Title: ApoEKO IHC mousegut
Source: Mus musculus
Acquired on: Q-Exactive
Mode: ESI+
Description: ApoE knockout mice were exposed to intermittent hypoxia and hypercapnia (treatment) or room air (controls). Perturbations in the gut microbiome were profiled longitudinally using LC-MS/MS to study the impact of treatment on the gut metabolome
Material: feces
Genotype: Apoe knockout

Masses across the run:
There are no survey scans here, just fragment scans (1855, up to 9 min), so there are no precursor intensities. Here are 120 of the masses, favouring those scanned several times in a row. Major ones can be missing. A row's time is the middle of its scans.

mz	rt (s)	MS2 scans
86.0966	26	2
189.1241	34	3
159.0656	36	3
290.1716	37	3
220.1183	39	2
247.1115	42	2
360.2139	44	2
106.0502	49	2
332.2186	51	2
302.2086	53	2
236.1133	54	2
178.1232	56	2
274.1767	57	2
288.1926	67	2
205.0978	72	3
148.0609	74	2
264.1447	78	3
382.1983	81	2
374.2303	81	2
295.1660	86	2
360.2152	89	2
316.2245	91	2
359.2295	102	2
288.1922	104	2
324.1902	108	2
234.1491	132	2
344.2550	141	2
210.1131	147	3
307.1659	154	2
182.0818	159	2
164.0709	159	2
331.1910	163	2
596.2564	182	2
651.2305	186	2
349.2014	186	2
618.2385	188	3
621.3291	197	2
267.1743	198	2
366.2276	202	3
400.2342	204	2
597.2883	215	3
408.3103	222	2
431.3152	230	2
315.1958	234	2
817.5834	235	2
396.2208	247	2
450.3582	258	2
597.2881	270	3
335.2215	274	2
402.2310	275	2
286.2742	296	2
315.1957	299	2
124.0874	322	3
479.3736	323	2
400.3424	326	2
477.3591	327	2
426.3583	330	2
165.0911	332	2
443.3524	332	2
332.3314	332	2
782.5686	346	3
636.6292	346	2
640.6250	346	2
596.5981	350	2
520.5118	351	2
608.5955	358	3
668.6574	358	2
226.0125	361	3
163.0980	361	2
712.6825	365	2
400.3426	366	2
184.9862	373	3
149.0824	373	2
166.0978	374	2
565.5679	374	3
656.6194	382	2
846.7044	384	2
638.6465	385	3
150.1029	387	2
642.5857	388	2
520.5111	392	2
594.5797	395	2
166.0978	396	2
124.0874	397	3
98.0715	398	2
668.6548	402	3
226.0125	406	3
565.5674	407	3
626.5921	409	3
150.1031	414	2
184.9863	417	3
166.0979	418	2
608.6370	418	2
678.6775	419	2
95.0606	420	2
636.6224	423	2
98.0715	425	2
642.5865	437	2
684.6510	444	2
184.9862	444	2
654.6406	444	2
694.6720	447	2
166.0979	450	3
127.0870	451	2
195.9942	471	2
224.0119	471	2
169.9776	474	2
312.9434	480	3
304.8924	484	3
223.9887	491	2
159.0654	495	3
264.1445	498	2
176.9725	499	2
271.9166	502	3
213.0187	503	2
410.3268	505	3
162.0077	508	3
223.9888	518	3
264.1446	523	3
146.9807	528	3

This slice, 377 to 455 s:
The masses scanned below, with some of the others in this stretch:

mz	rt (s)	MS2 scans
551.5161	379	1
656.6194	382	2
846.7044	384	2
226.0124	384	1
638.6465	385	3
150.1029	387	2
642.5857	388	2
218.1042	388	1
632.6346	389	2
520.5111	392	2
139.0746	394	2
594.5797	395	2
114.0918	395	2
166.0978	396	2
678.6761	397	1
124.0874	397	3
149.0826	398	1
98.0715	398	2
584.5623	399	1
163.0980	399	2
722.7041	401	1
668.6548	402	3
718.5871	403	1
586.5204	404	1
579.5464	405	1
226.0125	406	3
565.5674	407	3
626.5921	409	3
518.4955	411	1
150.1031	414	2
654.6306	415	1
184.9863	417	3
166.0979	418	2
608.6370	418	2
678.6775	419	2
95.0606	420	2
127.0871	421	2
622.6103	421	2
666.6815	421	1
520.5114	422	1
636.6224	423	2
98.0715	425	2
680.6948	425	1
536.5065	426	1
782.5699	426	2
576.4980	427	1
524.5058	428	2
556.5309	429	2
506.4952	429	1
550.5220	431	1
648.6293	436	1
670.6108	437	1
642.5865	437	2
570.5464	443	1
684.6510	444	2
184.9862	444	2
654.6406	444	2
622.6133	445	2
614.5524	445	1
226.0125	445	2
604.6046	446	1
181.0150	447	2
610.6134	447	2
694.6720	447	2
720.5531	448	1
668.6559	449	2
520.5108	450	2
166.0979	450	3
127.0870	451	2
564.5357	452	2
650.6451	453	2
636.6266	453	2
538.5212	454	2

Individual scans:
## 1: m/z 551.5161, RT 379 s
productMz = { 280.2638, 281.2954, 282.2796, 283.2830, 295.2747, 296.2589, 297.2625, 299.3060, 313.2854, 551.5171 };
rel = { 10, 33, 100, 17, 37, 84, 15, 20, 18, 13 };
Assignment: Tentative composition C34H67N2O3+. Estimated probability 0.59.
Fragment ions:
  280.2638 = C18H34NO+
  281.2954 = C18H37N2+
  282.2796 = C18H36NO+
  295.2747 = C18H35N2O+
  296.2589 = C18H34NO2+
  299.3060 = C18H39N2O+
  313.2854 = C18H37N2O2+
  551.5171 = precursor

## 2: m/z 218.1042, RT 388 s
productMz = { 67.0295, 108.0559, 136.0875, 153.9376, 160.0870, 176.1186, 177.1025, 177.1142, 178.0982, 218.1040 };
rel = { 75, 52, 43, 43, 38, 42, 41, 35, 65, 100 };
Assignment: Candidate ion formulas, none certain: C10H12N5O+, score 0.75. Under C10H12N5O+: fragments: 178.0982 C9H12N3O+, 160.0870 C9H10N3+, 136.0875 C7H10N3+, 108.0559 C5H6N3+, 67.0295 C3H3N2+.

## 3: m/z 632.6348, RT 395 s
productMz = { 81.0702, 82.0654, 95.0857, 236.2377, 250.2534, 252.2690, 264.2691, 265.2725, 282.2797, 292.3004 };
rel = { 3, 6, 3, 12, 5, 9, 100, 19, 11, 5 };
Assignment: Lipid: Cer 18:1;O2/24:0 (C42H83NO3, [M+H-H2O]+).
Fragment ions:
  82.0654 = C5H8N+
  236.2377 = C16H30N+
  250.2534 = C17H32N+
  252.2690 = C17H34N+
  264.2691 = C18H34N+
  282.2797 = C18H36NO+
  292.3004 = C20H38N+

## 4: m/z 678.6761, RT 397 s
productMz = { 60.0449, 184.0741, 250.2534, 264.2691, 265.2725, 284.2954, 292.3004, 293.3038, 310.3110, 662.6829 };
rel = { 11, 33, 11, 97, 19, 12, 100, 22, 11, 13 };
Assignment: [M+H]+ of Cer 44:1;O2, C44H87NO3 (rule-based lipid annotation). Sum composition; the individual chains are not resolved.
Fragment ions:
  60.0449 = C2H6NO+
  250.2534 = C17H32N+
  264.2691 = C18H34N+
  284.2954 = C18H38NO+
  292.3004 = C20H38N+
  310.3110 = C20H40NO+

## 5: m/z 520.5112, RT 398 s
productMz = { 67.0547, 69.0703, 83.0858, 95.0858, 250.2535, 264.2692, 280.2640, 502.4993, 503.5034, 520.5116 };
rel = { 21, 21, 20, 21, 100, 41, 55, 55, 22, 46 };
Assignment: Fragments are those of a ceramide. Mass fits Cer 34:1;O2, C34H67NO3, as [M+H-H2O]+. Sum composition; the individual chains are not resolved.
Fragment ions:
  67.0547 = C5H7+
  69.0703 = C5H9+
  83.0858 = C6H11+
  95.0858 = C7H11+
  250.2535 = C17H32N+
  264.2692 = C18H34N+
  280.2640 = C18H34NO+
  502.4993 = C34H64NO+
  520.5116 = precursor

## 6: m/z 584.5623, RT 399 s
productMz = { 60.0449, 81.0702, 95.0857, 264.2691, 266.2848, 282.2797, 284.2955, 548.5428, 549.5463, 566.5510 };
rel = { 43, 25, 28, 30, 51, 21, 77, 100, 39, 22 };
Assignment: C36H74NO4+; most likely C36H73NO4 as [M+H]+. No structure assigned. Estimated probability 0.99. Likely class: Sphingolipids.
Fragment ions:
  60.0449 = C2H6NO+
  81.0702 = C6H9+
  95.0857 = C7H11+
  264.2691 = C18H34N+
  266.2848 = C18H36N+
  282.2797 = C18H36NO+
  284.2955 = C18H38NO+
  548.5428 = C36H70NO2+
  566.5510 = C36H72NO3+

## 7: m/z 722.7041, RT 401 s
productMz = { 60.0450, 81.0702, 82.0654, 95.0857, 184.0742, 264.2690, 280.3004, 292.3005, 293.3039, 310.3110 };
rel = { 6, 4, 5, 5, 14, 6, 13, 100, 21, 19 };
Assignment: C46H92NO4+; most likely C46H91NO4 as [M+H]+. No structure assigned. Estimated probability 0.87.
Fragment ions:
  60.0450 = C2H6NO+
  81.0702 = C6H9+
  82.0654 = C5H8N+
  95.0857 = C7H11+
  264.2690 = C18H34N+
  280.3004 = C19H38N+
  292.3005 = C20H38N+
  310.3110 = C20H40NO+

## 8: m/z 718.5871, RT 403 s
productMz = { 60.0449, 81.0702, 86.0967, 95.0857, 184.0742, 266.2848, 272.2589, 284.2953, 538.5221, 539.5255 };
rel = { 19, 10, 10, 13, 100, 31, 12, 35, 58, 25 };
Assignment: Best formula C40H79NO9 as [M+H]+; not identified further.
Fragment ions:
  60.0449 = C2H6NO+
  81.0702 = C6H9+
  86.0967 = C5H12N+
  95.0857 = C7H11+
  266.2848 = C18H36N+
  272.2589 = C16H34NO2+
  284.2953 = C18H38NO+
  538.5221 = C34H68NO3+

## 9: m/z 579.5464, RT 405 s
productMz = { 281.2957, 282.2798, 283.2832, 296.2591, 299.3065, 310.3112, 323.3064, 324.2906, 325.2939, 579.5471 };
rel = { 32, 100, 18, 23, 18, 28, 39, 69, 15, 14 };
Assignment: C36H71N2O3+; most likely C36H70N2O3 as [M+H]+. No structure assigned. Estimated probability 0.84.
Candidates for C36H70N2O3 [M+H]+, with the chance of each:
  CCCCCCCCCCCCCCCC(=O)NCCN(C(C)=O)C(=O)CCCCCCCCCCCCCCC (in silico) (0.13)
  CCCCCCCCCCCCCCCC(=O)N(CCNC(C)=O)C(=O)CCCCCCCCCCCCCCC (in silico) (0.03)
  not listed (0.84)
Fragment ions:
  281.2957 = C18H37N2+
  282.2798 = C18H36NO+
  296.2591 = C18H34NO2+
  299.3065 = C18H39N2O+
  310.3112 = C20H40NO+
  323.3064 = C20H39N2O+
  324.2906 = C20H38NO2+
  579.5471 = precursor

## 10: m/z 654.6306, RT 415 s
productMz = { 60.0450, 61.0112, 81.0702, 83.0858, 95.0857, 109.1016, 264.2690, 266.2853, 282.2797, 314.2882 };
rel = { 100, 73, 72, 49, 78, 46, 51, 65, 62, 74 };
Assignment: Small ions: 109.1016 C8H13+, 95.0857 C7H11+, 83.0858 C6H11+, 81.0702 C6H9+, 60.0450 C2H6NO+.

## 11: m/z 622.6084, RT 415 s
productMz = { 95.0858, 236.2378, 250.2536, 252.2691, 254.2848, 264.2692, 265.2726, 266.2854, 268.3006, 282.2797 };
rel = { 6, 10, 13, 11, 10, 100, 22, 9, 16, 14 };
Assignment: Small ions: 95.0858 C7H11+.

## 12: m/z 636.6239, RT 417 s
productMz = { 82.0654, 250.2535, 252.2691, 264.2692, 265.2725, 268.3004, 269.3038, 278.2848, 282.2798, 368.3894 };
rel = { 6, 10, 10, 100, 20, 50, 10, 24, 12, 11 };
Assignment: Small ions: 82.0654 C5H8N+.

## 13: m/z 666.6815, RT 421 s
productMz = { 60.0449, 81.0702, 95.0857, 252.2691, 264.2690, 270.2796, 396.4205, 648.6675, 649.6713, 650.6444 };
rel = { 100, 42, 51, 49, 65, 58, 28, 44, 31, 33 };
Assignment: Small ions: 95.0857 C7H11+, 81.0702 C6H9+, 60.0449 C2H6NO+.

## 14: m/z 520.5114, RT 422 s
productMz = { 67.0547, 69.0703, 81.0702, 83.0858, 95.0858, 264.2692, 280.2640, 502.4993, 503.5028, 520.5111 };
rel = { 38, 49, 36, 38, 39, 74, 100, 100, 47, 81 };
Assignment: The ion is C34H66NO2+. Estimated probability 0.99.
Fragment ions:
  67.0547 = C5H7+
  69.0703 = C5H9+
  81.0702 = C6H9+
  83.0858 = C6H11+
  95.0858 = C7H11+
  264.2692 = C18H34N+
  280.2640 = C18H34NO+
  502.4993 = C34H64NO+
  520.5111 = precursor

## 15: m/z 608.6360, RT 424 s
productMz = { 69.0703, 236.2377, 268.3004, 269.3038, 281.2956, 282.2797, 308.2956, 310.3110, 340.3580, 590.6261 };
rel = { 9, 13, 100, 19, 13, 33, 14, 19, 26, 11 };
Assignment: C40H82NO2+; most likely C40H81NO2 as [M+H]+. No structure assigned. Estimated probability 0.74.
Candidates for C40H81NO2 [M+H]+, with the chance of each:
  N-[(2S,3R)-3-hydroxyoctadecan-2-yl]docosanamide, CCCCCCCCCCCCCCCCCCCCCC(=O)NC(C)C(O)CCCCCCCCCCCCCCC (0.14)
  not listed (0.86)
Fragment ions:
  69.0703 = C5H9+
  236.2377 = C16H30N+
  268.3004 = C18H38N+
  282.2797 = C18H36NO+
  308.2956 = C20H38NO+
  310.3110 = C20H40NO+
  340.3580 = C22H46NO+
  590.6261 = C40H80NO+

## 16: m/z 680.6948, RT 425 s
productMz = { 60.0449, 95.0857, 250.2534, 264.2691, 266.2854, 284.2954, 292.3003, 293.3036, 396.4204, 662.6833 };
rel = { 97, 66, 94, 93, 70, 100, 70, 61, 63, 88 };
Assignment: A weak lead: Cer 44:0;O2, C44H89NO3, [M+H]+. Estimated probability 0.58.
Fragment ions:
  60.0449 = C2H6NO+
  95.0857 = C7H11+
  250.2534 = C17H32N+
  264.2691 = C18H34N+
  266.2854 = C18H36N+
  284.2954 = C18H38NO+
  292.3003 = C20H38N+
  396.4204 = C26H54NO+
  662.6833 = C44H88NO2+

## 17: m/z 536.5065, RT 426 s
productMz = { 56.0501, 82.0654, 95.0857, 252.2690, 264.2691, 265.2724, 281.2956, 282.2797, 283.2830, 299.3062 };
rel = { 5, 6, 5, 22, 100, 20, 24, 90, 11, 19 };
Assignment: The fragments point to ceramide: Cer 18:1;O2/16:1, C34H65NO3, [M+H]+.
Fragment ions:
  56.0501 = C3H6N+
  82.0654 = C5H8N+
  95.0857 = C7H11+
  252.2690 = C17H34N+
  264.2691 = C18H34N+
  282.2797 = C18H36NO+

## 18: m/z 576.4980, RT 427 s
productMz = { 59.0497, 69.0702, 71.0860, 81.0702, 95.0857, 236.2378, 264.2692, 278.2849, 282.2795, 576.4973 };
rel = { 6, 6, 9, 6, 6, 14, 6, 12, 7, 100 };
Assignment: Candidate ion formulas, none certain: C36H66NO4+, score 0.74. Under C36H66NO4+: assigned product ions: 282.2795 C18H36NO+, 278.2849 C19H36N+, 264.2692 C18H34N+, 236.2378 C16H30N+, 95.0857 C7H11+, 81.0702 C6H9+, 71.0860 C5H11+, 69.0702 C5H9+, 59.0497 C3H7O+.

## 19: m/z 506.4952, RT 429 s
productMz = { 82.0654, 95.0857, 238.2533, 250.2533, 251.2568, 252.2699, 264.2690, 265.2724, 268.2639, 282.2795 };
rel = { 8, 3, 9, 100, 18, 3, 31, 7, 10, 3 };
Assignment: Level 3: Cer 33:1;O2 | C33H65NO3 | [M+H-H2O]+.
Fragment ions:
  82.0654 = C5H8N+
  238.2533 = C16H32N+
  250.2533 = C17H32N+
  264.2690 = C18H34N+
  268.2639 = C17H34NO+

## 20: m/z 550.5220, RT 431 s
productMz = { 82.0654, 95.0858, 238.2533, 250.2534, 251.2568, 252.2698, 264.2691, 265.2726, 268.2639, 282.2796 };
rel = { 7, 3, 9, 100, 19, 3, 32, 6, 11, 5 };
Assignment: [M+H]+ of Cer 35:2;O2, C35H67NO3 (rule-based lipid annotation).
Fragment ions:
  82.0654 = C5H8N+
  238.2533 = C16H32N+
  250.2534 = C17H32N+
  264.2691 = C18H34N+
  268.2639 = C17H34NO+
  282.2796 = C18H36NO+

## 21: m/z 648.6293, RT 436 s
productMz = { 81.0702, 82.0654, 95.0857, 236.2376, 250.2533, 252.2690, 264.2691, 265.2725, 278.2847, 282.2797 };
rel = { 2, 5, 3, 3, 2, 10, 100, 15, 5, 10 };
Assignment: [M+H]+ of Cer 18:1;O2/24:1, C42H81NO3 (rule-based lipid annotation).
Fragment ions:
  82.0654 = C5H8N+
  252.2690 = C17H34N+
  264.2691 = C18H34N+
  278.2847 = C19H36N+
  282.2797 = C18H36NO+

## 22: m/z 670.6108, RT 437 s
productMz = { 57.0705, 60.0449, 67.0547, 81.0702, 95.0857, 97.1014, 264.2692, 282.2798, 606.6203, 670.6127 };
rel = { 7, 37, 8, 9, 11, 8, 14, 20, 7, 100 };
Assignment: Comes out with scan 21, and the two masses fit one molecule, C42H81NO3, as [M+H]+ there and [M+Na]+ here. Lipid Cer 42:2;O2 (C42H81NO3, [M+Na]+); chains and positions are not fixed. Another ion of the same compound would help confirm this. Estimated probability 0.92.
Fragment ions:
  57.0705 = C4H9+
  60.0449 = C2H6NO+
  67.0547 = C5H7+
  81.0702 = C6H9+
  95.0857 = C7H11+
  97.1014 = C7H13+
  264.2692 = C18H34N+
  282.2798 = C18H36NO+
  606.6203 = C40H80NO2+
  670.6127 = precursor

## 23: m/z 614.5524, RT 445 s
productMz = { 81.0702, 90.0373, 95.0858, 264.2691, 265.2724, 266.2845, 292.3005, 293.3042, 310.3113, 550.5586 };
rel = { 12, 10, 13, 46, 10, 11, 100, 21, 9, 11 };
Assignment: Formula C40H71NO3 ([M+H]+), rings plus double bonds: 6. No structure assigned.
Fragment ions:
  81.0702 = C6H9+
  95.0858 = C7H11+
  264.2691 = C18H34N+
  266.2845 = C18H36N+
  292.3005 = C20H38N+
  310.3113 = C20H40NO+

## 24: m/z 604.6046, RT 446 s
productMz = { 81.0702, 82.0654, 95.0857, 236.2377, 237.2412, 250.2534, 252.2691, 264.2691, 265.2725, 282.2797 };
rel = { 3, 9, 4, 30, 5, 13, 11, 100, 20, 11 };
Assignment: [M+H-H2O]+ of Cer 40:1;O2, C40H79NO3 (rule-based lipid annotation). Only the total of carbons and double bonds is known.
Fragment ions:
  82.0654 = C5H8N+
  95.0857 = C7H11+
  236.2377 = C16H30N+
  250.2534 = C17H32N+
  252.2691 = C17H34N+
  264.2691 = C18H34N+
  282.2797 = C18H36NO+

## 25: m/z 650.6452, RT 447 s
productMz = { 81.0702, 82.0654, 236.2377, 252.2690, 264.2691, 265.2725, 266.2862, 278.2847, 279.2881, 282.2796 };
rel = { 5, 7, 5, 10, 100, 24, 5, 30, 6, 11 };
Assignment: Lipid: Cer 42:1;O2 (C42H83NO3, [M+H]+). Only the total of carbons and double bonds is known.
Fragment ions:
  81.0702 = C6H9+
  82.0654 = C5H8N+
  236.2377 = C16H30N+
  252.2690 = C17H34N+
  264.2691 = C18H34N+
  278.2847 = C19H36N+
  282.2796 = C18H36NO+

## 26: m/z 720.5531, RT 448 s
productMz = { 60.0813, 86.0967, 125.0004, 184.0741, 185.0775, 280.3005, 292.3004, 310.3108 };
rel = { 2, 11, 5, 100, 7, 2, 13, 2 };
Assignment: phosphatidylcholine; PC 31:0; C39H78NO8P; [M+H]+.
Fragment ions:
  86.0967 = C5H12N+
  125.0004 = C2H6O4P+
  184.0741 = C5H15NO4P+
  292.3004 = C20H38N+

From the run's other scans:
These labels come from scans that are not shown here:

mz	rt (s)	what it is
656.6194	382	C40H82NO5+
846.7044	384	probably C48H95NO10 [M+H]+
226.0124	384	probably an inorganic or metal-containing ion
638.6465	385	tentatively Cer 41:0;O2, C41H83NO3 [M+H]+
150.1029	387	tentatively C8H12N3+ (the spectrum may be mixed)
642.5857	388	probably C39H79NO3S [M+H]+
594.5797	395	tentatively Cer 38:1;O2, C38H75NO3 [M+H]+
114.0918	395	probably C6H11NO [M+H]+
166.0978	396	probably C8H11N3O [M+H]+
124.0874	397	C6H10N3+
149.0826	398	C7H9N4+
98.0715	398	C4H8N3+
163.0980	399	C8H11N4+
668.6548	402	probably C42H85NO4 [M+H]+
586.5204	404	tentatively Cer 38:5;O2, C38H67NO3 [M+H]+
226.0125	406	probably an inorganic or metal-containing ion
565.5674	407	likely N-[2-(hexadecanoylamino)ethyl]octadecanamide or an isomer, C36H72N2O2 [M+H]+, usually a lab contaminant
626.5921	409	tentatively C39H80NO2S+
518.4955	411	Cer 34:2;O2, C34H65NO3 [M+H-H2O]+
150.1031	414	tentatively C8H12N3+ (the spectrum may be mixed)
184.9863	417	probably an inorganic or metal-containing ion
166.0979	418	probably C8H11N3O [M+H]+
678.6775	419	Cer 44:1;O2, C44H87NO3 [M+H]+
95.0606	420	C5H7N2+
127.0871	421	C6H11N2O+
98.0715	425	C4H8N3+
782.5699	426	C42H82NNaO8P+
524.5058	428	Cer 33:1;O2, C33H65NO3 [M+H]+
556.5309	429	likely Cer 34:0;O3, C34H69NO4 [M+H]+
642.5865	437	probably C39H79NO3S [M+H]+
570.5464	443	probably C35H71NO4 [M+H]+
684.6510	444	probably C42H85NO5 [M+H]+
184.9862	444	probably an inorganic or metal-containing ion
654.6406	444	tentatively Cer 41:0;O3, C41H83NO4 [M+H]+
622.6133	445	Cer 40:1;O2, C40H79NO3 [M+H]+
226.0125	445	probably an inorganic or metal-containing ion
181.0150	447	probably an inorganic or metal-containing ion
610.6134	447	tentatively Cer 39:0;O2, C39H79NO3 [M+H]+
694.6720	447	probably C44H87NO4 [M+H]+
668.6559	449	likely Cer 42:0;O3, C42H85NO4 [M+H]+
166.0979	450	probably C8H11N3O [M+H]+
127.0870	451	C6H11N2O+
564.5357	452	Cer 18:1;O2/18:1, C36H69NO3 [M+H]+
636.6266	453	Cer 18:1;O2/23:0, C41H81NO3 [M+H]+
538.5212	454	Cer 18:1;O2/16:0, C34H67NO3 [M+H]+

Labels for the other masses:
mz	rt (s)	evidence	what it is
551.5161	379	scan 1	tentatively C34H67N2O3+
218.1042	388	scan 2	unknown
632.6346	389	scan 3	Cer 18:1;O2/24:0, C42H83NO3 [M+H-H2O]+
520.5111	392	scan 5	Cer 34:1;O2, C34H67NO3 [M+H-H2O]+
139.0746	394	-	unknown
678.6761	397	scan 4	Cer 44:1;O2, C44H87NO3 [M+H]+
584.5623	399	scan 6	probably C36H73NO4 [M+H]+
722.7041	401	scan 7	probably C46H91NO4 [M+H]+
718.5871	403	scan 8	probably C40H79NO9 [M+H]+
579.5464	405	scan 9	probably C36H70N2O3 [M+H]+
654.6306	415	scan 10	unknown
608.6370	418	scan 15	probably C40H81NO2 [M+H]+
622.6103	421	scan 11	unknown
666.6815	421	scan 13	unknown
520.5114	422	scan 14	C34H66NO2+
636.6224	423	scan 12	unknown
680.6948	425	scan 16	tentatively Cer 44:0;O2, C44H89NO3 [M+H]+
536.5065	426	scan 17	Cer 18:1;O2/16:1, C34H65NO3 [M+H]+
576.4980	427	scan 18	unknown
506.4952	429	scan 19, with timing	probably [M+H-H2O]+ of the molecule that gives 524.5058 (Cer 33:1;O2)
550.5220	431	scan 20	Cer 35:2;O2, C35H67NO3 [M+H]+
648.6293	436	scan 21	Cer 18:1;O2/24:1, C42H81NO3 [M+H]+
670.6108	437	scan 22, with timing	probably [M+Na]+ of the molecule that gives 648.6293 (Cer 18:1;O2/24:1)
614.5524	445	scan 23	probably C40H71NO3 [M+H]+
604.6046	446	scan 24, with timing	probably [M+H-H2O]+ of the molecule that gives 622.6133 (Cer 40:1;O2)
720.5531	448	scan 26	PC 31:0, C39H78NO8P [M+H]+
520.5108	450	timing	probably [M+H-H2O]+ of the molecule that gives 538.5212 (Cer 18:1;O2/16:0)
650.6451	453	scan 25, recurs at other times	Cer 42:1;O2, C42H83NO3 [M+H]+ (perhaps background, or a peak's tail)

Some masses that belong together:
- At 428 s, 2 masses probably come from one molecule, Cer 33:1;O2 (C33H65NO3): 524.5058 [M+H]+ and 506.4952 [M+H-H2O]+.
- At 436 s, 2 masses probably come from one molecule, Cer 18:1;O2/24:1 (C42H81NO3): 648.6293 [M+H]+ and 670.6108 [M+Na]+.
- At 445 s, 2 masses probably come from one molecule, Cer 40:1;O2 (C40H79NO3): 622.6133 [M+H]+ and 604.6046 [M+H-H2O]+.
- At 454 s, 2 masses probably come from one molecule, Cer 18:1;O2/16:0 (C34H67NO3): 538.5212 [M+H]+ and 520.5108 [M+H-H2O]+.